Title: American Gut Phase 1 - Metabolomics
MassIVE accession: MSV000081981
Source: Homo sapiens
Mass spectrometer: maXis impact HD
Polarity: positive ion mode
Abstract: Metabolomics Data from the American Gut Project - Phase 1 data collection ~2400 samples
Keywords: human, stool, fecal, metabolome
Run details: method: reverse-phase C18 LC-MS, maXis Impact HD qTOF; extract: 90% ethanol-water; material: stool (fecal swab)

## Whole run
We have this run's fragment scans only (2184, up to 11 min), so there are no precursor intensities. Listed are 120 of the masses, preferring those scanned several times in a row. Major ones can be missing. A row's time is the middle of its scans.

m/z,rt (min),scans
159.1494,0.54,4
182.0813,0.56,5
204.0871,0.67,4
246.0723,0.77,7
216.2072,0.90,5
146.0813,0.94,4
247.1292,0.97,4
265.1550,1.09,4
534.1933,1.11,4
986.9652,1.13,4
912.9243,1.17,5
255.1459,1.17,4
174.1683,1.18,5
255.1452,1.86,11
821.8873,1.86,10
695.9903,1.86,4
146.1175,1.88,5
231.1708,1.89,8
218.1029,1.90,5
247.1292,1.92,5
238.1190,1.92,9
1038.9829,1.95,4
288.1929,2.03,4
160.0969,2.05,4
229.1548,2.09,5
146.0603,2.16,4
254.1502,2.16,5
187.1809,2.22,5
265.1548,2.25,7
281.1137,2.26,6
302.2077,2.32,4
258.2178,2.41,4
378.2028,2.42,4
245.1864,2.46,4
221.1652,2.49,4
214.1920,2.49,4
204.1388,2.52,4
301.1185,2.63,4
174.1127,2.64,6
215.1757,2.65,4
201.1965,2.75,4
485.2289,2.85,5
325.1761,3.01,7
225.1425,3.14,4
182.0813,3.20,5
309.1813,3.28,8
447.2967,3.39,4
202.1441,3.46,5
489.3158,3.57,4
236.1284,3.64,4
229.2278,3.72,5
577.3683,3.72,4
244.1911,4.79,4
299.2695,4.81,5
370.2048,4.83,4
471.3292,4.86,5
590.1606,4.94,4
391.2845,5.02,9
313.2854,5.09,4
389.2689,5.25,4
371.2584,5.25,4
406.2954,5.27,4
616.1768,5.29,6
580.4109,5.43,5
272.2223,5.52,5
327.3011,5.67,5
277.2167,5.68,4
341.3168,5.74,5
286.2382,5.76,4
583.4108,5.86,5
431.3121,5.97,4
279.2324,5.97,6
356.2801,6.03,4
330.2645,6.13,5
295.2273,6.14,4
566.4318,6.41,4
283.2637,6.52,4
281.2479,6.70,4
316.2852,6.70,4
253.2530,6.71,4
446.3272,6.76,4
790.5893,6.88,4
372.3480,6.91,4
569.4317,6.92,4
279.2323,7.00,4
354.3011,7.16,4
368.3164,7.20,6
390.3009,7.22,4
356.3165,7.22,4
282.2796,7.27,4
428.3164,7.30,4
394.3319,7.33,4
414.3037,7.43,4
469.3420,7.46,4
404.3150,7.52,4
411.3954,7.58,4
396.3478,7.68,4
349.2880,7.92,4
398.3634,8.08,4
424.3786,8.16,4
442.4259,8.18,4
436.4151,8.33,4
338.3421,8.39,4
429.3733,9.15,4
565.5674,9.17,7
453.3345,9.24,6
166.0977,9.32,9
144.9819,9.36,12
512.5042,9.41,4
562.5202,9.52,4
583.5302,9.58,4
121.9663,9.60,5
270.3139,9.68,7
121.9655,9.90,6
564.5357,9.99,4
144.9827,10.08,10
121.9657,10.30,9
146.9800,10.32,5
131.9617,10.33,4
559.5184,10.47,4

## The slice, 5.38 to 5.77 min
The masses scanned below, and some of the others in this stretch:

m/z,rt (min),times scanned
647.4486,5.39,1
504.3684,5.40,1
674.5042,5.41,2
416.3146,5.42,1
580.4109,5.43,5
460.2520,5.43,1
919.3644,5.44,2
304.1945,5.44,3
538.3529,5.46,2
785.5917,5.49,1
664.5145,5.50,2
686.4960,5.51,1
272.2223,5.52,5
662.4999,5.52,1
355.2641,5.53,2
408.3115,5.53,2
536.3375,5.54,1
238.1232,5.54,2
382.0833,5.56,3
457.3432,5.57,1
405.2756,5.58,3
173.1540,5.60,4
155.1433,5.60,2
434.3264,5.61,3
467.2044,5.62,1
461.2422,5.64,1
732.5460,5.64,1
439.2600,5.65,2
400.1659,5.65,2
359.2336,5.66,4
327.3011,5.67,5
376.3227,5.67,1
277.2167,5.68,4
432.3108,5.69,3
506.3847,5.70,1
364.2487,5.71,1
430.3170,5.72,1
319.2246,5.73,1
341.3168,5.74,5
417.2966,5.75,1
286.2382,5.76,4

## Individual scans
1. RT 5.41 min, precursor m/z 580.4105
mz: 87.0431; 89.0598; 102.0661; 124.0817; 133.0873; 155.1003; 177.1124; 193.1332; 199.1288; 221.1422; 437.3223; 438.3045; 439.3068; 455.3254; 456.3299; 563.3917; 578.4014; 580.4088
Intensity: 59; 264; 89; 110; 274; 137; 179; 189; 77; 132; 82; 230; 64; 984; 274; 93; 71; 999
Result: Small ions: 102.0661 C3H8N3O+, 89.0598 C4H9O2+. Often a marker: 89.0598 (polyethylene glycol unit); isomers are possible. No confident formula. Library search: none.

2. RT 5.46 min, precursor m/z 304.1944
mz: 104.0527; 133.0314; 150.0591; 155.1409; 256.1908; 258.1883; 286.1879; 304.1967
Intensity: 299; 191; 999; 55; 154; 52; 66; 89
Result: [M+H]+ of C15H29NO3S, probably 2-(decanoylamino)-4-methylsulfanylbutanoic acid, CCCCCCCCCC(=O)NC(CCSC)C(=O)O.
Peak assignments:
m/z 104.0527 C4H10NS+
m/z 133.0314 C5H9O2S+
m/z 150.0591 C5H12NO2S+
m/z 256.1908 C14H26NO3+ (CH4S lost)
m/z 258.1883 C14H28NOS+ (CH2O2 lost)
m/z 304.1967 C15H30NO3S+ precursor
Structure candidates for C15H29NO3S [M+H]+, most likely first:
2-(decanoylamino)-4-methylsulfanylbutanoic acid, CCCCCCCCCC(=O)NC(CCSC)C(=O)O: 0.87
something else: 0.13

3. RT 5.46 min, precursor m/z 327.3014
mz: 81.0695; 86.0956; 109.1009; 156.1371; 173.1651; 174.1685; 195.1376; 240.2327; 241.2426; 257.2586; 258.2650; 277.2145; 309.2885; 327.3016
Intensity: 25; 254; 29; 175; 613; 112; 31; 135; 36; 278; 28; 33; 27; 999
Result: Ion C19H39N2O2+, likely [M+H]+ of C19H38N2O2; structure open.
Peak assignments:
m/z 81.0695 C6H9+
m/z 86.0956 C5H12N+
m/z 109.1009 C8H13+
m/z 173.1651 C9H21N2O+
m/z 240.2327 C15H30NO+ (C4H9NO lost)
m/z 257.2586 C15H33N2O+ (C4H6O lost)
m/z 327.3016 C19H39N2O2+ precursor
Structure candidates for C19H38N2O2 [M+H]+, most likely first:
CCCCCCCCCC(=O)NCCCCCNC(=O)CCC (in silico): 0.19
something else: 0.81

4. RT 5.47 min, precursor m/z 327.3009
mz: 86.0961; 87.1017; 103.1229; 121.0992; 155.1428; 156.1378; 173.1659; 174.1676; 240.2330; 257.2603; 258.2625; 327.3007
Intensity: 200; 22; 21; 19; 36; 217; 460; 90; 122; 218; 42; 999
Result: Small ions: 155.1428 C10H19O+, 86.0961 C5H12N+. Often a marker: 86.0961 (leucine or isoleucine immonium); isomers are possible. No confident formula. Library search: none.

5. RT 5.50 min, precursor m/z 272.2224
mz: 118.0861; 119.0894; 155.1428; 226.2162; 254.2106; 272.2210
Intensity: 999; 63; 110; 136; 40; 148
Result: The ion is C15H30NO3+.
Peak assignments:
m/z 118.0861 C5H12NO2+
m/z 155.1428 C10H19O+
m/z 226.2162 C14H28NO+ (CH2O2 lost)
m/z 254.2106 C15H28NO2+ (H2O lost)
m/z 272.2210 C15H30NO3+ precursor

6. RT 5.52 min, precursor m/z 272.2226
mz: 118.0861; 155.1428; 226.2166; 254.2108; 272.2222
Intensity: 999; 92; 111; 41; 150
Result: The ion is C15H30NO3+.
Peak assignments:
m/z 118.0861 C5H12NO2+
m/z 155.1428 C10H19O+
m/z 226.2166 C14H28NO+ (CH2O2 lost)
m/z 254.2108 C15H28NO2+ (H2O lost)
m/z 272.2222 C15H30NO3+ precursor

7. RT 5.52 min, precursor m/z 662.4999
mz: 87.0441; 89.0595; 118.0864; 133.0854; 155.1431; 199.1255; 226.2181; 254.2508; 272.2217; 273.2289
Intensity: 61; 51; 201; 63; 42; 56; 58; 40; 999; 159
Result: Small ions: 118.0864 C5H12NO2+, 89.0595 C4H9O2+, 87.0441 C4H7O2+. No confident formula. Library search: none.

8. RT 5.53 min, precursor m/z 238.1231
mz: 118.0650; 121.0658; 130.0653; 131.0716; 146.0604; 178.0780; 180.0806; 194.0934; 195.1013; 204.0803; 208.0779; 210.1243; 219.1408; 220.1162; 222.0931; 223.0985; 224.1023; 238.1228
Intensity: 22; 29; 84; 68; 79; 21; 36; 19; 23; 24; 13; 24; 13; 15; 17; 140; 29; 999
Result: Ion C16H16NO+, likely [M+H]+ of C16H15NO; structure open.
Peak assignments:
m/z 118.0650 C8H8N+
m/z 121.0658 C8H9O+
m/z 130.0653 C9H8N+
m/z 146.0604 C9H8NO+ (C7H8 lost)
m/z 178.0780 C14H10+•
m/z 180.0806 C13H10N+ (C3H6O lost)
m/z 204.0803 C15H10N+
m/z 223.0985 C15H13NO+•
m/z 238.1228 C16H16NO+ precursor

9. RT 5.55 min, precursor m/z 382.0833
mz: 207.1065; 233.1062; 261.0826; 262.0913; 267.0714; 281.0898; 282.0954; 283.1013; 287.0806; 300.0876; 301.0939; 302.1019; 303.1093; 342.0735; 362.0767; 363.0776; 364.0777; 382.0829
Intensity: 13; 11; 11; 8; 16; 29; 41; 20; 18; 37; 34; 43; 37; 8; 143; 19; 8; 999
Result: celecoxib, C17H14F3N3O2S, [M+H]+, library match (level 2). SMILES Cc1ccc(-c2cc(C(F)(F)F)nn2-c2ccc(S(N)(=O)=O)cc2)cc1.
Peak assignments:
m/z 261.0826 C14H11F2N2O+
m/z 281.0898 C14H12F3N2O+
m/z 282.0954 C17H12F2N2+•
m/z 300.0876 C17H11F3N2+•
m/z 301.0939 C17H12F3N2+ (H3NO2S lost)
m/z 302.1019 C17H13F3N2+•
m/z 362.0767 C17H14F2N3O2S+ (HF lost)
m/z 382.0829 C17H15F3N3O2S+ precursor

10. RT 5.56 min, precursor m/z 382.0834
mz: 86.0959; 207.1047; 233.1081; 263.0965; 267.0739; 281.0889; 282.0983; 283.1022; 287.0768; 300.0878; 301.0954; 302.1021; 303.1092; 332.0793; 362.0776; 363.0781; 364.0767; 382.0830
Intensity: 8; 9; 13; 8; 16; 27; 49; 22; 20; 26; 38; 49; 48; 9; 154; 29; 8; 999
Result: Level 2: celecoxib | C17H14F3N3O2S | [M+H]+ | Cc1ccc(-c2cc(C(F)(F)F)nn2-c2ccc(S(N)(=O)=O)cc2)cc1 A positional isomer or stereoisomer could give the same spectrum.
Peak assignments:
m/z 267.0739 C13H10F3N2O+
m/z 282.0983 C14H13F3N2O+•
m/z 287.0768 C16H14FNOS+•
m/z 300.0878 C17H11F3N2+•
m/z 301.0954 C17H12F3N2+ (H3NO2S lost)
m/z 302.1021 C17H13F3N2+•
m/z 362.0776 C17H14F2N3O2S+ (HF lost)
m/z 382.0830 C17H15F3N3O2S+ precursor

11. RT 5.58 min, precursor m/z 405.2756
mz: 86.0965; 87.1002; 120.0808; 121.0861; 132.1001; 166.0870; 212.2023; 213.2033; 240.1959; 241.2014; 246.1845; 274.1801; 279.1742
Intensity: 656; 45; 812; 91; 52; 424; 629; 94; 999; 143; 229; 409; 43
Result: Ion C23H37N2O4+, likely [M+H]+ of C23H36N2O4; structure open. Class: Carboxylic acids and derivatives.
Peak assignments:
m/z 86.0965 C5H12N+
m/z 120.0808 C8H10N+
m/z 166.0870 C9H12NO2+
m/z 240.1959 C14H26NO2+
m/z 246.1845 C16H24NO+
m/z 274.1801 C17H24NO2+
m/z 279.1742 C20H23O+
Structure candidates for C23H36N2O4 [M+H]+, most likely first:
CCCCCCCC(=O)NC(C(=O)NC(Cc1ccccc1)C(=O)O)C(C)CC (in silico): 0.13
CCCCCCCC(=O)NC(CC(C)C)C(=O)NC(Cc1ccccc1)C(=O)O (in silico): 0.07
something else: 0.80

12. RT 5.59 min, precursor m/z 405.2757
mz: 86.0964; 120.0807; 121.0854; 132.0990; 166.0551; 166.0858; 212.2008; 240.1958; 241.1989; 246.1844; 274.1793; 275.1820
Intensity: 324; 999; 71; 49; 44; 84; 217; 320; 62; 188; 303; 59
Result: Ion C23H37N2O4+, likely [M+H]+ of C23H36N2O4; structure open.
Peak assignments:
m/z 86.0964 C5H12N+
m/z 120.0807 C8H10N+
m/z 166.0858 C9H12NO2+
m/z 212.2008 C13H26NO+
m/z 240.1958 C14H26NO2+
m/z 246.1844 C16H24NO+
m/z 274.1793 C17H24NO2+
Structure candidates for C23H36N2O4 [M+H]+, most likely first:
CCCCCCCC(=O)NC(C(=O)NC(Cc1ccccc1)C(=O)O)C(C)CC (in silico): 0.13
CCCCCCCC(=O)NC(CC(C)C)C(=O)NC(Cc1ccccc1)C(=O)O (in silico): 0.07
something else: 0.80

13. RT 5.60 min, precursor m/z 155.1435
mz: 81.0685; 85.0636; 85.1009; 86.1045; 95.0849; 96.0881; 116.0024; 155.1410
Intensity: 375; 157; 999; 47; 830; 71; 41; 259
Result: Ion formula probably C10H19O+. Another ion of the same compound would help confirm this.
Peak assignments:
m/z 85.1009 C6H13+ (C4H6O lost)
m/z 95.0849 C7H11+ (C3H8O lost)

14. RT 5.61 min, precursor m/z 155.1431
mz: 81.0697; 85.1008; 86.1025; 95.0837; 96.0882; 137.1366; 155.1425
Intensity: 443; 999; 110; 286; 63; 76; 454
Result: The ion is C10H19O+. May be an in-source fragment.
Peak assignments:
m/z 81.0697 C6H9+ (C4H10O lost)
m/z 85.1008 C6H13+ (C4H6O lost)
m/z 155.1425 C10H19O+ precursor

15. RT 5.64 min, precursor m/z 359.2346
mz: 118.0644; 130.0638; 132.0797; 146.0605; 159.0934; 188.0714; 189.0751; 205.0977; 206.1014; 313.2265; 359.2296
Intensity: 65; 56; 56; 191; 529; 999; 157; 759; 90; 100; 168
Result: [M+H]+ of C21H30N2O3, probably C10:0 N-Acyl Tryptophan, CCCCCCCCCC(=O)NC(Cc1c[nH]c2ccccc12)C(=O)O.
Peak assignments:
m/z 118.0644 C8H8N+
m/z 146.0605 C9H8NO+
m/z 188.0714 C11H10NO2+
m/z 205.0977 C11H13N2O2+
m/z 313.2265 C20H29N2O+ (CH2O2 lost)
m/z 359.2296 C21H31N2O3+ precursor
Structure candidates for C21H30N2O3 [M+H]+, most likely first:
C10:0 N-Acyl Tryptophan, CCCCCCCCCC(=O)NC(Cc1c[nH]c2ccccc12)C(=O)O: 0.89
something else: 0.11

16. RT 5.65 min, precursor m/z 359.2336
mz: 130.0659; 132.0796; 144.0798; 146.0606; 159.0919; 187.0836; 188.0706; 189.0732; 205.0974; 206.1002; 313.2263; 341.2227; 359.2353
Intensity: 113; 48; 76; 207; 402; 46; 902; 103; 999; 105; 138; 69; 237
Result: [M+H]+ of C10:0 N-Acyl Tryptophan (C21H30N2O3); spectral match. C(=O)(O)C(Cc1c[nH]c2ccccc12)NC(=O)CCCCCCCCC.
Peak assignments:
m/z 130.0659 C9H8N+ indolylmethyl (quinolinium)
m/z 146.0606 C9H8NO+
m/z 159.0919 C10H11N2+ tryptophan immonium
m/z 188.0706 C11H10NO2+
m/z 205.0974 C11H13N2O2+
m/z 341.2227 C21H29N2O2+ (H2O lost)
m/z 359.2353 C21H31N2O3+ precursor

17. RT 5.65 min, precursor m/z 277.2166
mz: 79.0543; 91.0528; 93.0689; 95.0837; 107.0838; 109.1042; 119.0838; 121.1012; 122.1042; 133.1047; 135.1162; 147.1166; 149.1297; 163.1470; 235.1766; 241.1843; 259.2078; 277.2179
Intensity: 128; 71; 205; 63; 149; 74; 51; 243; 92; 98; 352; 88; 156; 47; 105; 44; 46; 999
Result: The ion is C18H29O2+.

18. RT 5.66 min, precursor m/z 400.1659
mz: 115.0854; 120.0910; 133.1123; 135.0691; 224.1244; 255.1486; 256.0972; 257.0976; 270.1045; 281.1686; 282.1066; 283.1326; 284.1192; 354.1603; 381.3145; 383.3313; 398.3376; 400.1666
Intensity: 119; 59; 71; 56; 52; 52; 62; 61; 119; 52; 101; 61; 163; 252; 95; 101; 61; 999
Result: Ion formula probably C24H22N3O3+.

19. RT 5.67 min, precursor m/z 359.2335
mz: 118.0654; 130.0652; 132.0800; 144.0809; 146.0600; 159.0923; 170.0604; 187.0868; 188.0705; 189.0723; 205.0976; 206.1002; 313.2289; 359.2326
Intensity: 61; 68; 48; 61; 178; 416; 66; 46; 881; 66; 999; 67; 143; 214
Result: Neutral formula C21H30N2O3 ([M+H]+); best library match C10:0 N-Acyl Tryptophan, SMILES CCCCCCCCCC(=O)NC(Cc1c[nH]c2ccccc12)C(=O)O.
Peak assignments:
m/z 118.0654 C8H8N+
m/z 130.0652 C9H8N+ indolylmethyl (quinolinium)
m/z 132.0800 C9H10N+
m/z 144.0809 C10H10N+
m/z 146.0600 C9H8NO+
m/z 159.0923 C10H11N2+ tryptophan immonium
m/z 170.0604 C11H8NO+
m/z 187.0868 C11H11N2O+
m/z 188.0705 C11H10NO2+
m/z 205.0976 C11H13N2O2+
m/z 359.2326 C21H31N2O3+ precursor

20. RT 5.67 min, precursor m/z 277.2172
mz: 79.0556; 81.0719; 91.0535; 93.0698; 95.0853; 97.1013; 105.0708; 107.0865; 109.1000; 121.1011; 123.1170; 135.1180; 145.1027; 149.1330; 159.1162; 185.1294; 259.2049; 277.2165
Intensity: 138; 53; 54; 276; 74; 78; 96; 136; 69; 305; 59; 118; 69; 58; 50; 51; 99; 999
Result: The ion is C18H29O2+.
Peak assignments:
m/z 91.0535 C7H7+
m/z 93.0698 C7H9+
m/z 95.0853 C7H11+
m/z 97.1013 C7H13+
m/z 105.0708 C8H9+
m/z 107.0865 C8H11+
m/z 121.1011 C9H13+
m/z 123.1170 C9H15+
m/z 149.1330 C11H17+
m/z 159.1162 C12H15+
m/z 259.2049 C18H27O+ (H2O lost)
m/z 277.2165 C18H29O2+ precursor

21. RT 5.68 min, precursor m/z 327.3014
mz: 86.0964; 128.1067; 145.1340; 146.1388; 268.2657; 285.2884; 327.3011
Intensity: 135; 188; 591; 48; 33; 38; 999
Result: Ion C19H39N2O2+, likely [M+H]+ of C19H38N2O2; structure open.
Peak assignments:
m/z 86.0964 C5H12N+
m/z 128.1067 C7H14NO+
m/z 145.1340 C7H17N2O+
m/z 327.3011 C19H39N2O2+ precursor
Structure candidates for C19H38N2O2 [M+H]+, most likely first:
CCCCCCCCCCCC(=O)NCCCCCNC(C)=O (in silico): 0.21
something else: 0.79

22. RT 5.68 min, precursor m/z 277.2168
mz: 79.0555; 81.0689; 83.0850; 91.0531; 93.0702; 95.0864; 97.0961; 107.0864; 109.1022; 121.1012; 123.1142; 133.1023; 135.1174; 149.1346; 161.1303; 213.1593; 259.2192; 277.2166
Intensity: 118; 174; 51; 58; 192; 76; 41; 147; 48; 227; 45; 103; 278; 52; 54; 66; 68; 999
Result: The ion is C18H29O2+.

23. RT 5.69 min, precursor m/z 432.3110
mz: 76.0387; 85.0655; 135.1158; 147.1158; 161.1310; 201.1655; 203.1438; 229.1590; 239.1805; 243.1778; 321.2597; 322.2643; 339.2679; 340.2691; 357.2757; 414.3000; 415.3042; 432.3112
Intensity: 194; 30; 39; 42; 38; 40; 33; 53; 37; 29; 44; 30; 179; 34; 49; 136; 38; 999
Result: The ion is C26H42NO4+.
Peak assignments:
m/z 76.0387 C2H6NO2+
m/z 85.0655 C5H9O+
m/z 203.1438 C14H19O+
m/z 229.1590 C16H21O+
m/z 339.2679 C24H35O+ (C2H7NO3 lost)
m/z 414.3000 C26H40NO3+ (H2O lost)
m/z 432.3112 C26H42NO4+ precursor

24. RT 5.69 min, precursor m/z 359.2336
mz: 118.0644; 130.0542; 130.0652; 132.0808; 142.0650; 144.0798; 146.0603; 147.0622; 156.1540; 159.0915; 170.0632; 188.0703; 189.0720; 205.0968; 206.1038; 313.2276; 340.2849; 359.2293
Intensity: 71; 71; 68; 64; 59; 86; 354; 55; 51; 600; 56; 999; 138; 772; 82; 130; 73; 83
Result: Formula C21H30N2O3, ion [M+H]+. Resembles C10:0 N-Acyl Tryptophan (CCCCCCCCCC(=O)NC(Cc1c[nH]c2ccccc12)C(=O)O) but not peak for peak; possibly an isomer.
Peak assignments:
m/z 118.0644 C8H8N+
m/z 130.0652 C9H8N+
m/z 132.0808 C9H10N+
m/z 146.0603 C9H8NO+
m/z 159.0915 C10H11N2+
m/z 188.0703 C11H10NO2+
m/z 205.0968 C11H13N2O2+
m/z 313.2276 C20H29N2O+ (CH2O2 lost)
m/z 359.2293 C21H31N2O3+ precursor

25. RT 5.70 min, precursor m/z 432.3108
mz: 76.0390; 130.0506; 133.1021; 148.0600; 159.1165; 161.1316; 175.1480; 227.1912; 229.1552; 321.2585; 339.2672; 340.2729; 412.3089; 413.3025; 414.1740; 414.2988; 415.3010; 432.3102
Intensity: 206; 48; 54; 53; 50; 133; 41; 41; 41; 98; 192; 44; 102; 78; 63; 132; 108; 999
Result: The ion is C26H42NO4+.

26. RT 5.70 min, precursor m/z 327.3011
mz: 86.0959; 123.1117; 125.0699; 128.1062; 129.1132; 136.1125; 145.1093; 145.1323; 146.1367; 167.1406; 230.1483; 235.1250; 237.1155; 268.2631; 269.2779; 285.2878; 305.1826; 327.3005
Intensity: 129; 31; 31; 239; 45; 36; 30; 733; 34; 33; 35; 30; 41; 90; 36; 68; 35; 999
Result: Small ions: 86.0959 C5H12N+. Often a marker: 86.0959 (leucine or isoleucine immonium); isomers are possible. No confident formula. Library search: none.

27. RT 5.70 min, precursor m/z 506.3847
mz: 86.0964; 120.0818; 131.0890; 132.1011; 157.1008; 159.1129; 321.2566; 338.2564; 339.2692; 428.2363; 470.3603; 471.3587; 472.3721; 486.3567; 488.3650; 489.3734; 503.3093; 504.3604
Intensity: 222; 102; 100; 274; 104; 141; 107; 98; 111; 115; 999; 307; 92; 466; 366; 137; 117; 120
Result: Ion C30H52NO5+, likely [M+H]+ of C30H51NO5; structure open.

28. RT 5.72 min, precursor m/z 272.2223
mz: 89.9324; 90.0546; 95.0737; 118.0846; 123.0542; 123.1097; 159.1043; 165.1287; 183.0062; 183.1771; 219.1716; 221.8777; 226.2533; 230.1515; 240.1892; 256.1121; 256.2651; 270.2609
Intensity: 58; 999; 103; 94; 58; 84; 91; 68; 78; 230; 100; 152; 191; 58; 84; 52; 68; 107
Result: Ion C15H30NO3+, likely [M+H]+ of C15H29NO3; structure open.
Peak assignments:
m/z 90.0546 C3H8NO2+
Structure candidates for C15H29NO3 [M+H]+, most likely first:
N-Dodecanoyl-N-methylglycine, CCCCCCCCCCCC(=O)N(C)CC(=O)O: 0.23
2-(dodecanoylamino)propanoic acid, CCCCCCCCCCCC(=O)NC(C)C(=O)O: 0.10
3-(dodecanoylamino)propanoic acid, CCCCCCCCCCCC(=O)NCCC(=O)O: 0.10
something else: 0.57

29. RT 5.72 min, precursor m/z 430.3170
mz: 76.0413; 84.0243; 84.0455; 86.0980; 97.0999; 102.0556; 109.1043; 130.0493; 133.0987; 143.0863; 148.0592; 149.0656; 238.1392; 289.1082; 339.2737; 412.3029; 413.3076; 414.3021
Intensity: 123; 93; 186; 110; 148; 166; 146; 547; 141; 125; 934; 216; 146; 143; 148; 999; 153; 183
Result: Ion formula probably C23H44NO6+.

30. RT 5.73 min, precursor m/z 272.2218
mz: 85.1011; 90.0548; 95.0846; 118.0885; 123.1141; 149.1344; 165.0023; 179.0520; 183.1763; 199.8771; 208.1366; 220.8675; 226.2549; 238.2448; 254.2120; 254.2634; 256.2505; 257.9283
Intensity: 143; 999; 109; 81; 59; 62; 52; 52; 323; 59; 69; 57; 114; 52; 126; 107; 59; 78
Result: Ion C15H30NO3+, likely [M+H]+ of C15H29NO3; structure open. Class: Carboxylic acids and derivatives.
Peak assignments:
m/z 85.1011 C6H13+
m/z 90.0548 C3H8NO2+
m/z 95.0846 C7H11+
m/z 254.2120 C15H28NO2+ (H2O lost)

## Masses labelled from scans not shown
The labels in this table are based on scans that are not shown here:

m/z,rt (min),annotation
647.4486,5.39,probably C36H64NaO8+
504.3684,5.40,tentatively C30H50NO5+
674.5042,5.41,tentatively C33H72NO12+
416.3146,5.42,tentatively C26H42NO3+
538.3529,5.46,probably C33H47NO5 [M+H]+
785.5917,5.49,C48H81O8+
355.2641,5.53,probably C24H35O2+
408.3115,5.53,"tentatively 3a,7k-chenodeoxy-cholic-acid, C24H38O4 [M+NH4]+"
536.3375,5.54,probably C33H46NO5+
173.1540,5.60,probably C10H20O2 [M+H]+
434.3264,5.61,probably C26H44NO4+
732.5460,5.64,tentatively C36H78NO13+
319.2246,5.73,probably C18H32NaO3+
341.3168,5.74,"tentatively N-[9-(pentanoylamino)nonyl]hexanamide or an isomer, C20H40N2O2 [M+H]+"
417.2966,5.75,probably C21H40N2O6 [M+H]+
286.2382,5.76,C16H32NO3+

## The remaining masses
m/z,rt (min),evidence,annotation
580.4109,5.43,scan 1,unlabelled
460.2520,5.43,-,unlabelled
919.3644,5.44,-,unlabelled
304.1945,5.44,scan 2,"likely 2-(decanoylamino)-4-methylsulfanylbutanoic acid, C15H29NO3S [M+H]+"
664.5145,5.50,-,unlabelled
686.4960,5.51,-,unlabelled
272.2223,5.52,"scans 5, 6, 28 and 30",probably C15H29NO3 [M+H]+
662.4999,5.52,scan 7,unlabelled
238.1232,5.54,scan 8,probably C16H15NO [M+H]+
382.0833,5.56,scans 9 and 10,"putatively celecoxib, C17H14F3N3O2S [M+H]+"
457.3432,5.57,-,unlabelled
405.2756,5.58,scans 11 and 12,probably C23H36N2O4 [M+H]+
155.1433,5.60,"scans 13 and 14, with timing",probably [M+H-H2O]+ of the molecule that gives 173.1540 (C10H20O2)
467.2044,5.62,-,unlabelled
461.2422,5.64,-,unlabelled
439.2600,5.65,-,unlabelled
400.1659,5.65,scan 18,tentatively C24H22N3O3+
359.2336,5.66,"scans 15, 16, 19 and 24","likely C10:0 N-Acyl Tryptophan, C21H30N2O3 [M+H]+"
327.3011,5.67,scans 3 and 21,probably C19H38N2O2 [M+H]+
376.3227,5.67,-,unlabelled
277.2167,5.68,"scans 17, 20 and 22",probably C18H29O2+
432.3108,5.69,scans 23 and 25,C26H42NO4+
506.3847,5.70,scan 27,probably C30H51NO5 [M+H]+
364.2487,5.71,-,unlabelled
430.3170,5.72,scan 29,tentatively C23H44NO6+

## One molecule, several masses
- At 5.60 min, 2 masses probably come from one molecule, C10H20O2: 173.1540 [M+H]+ and 155.1433 [M+H-H2O]+.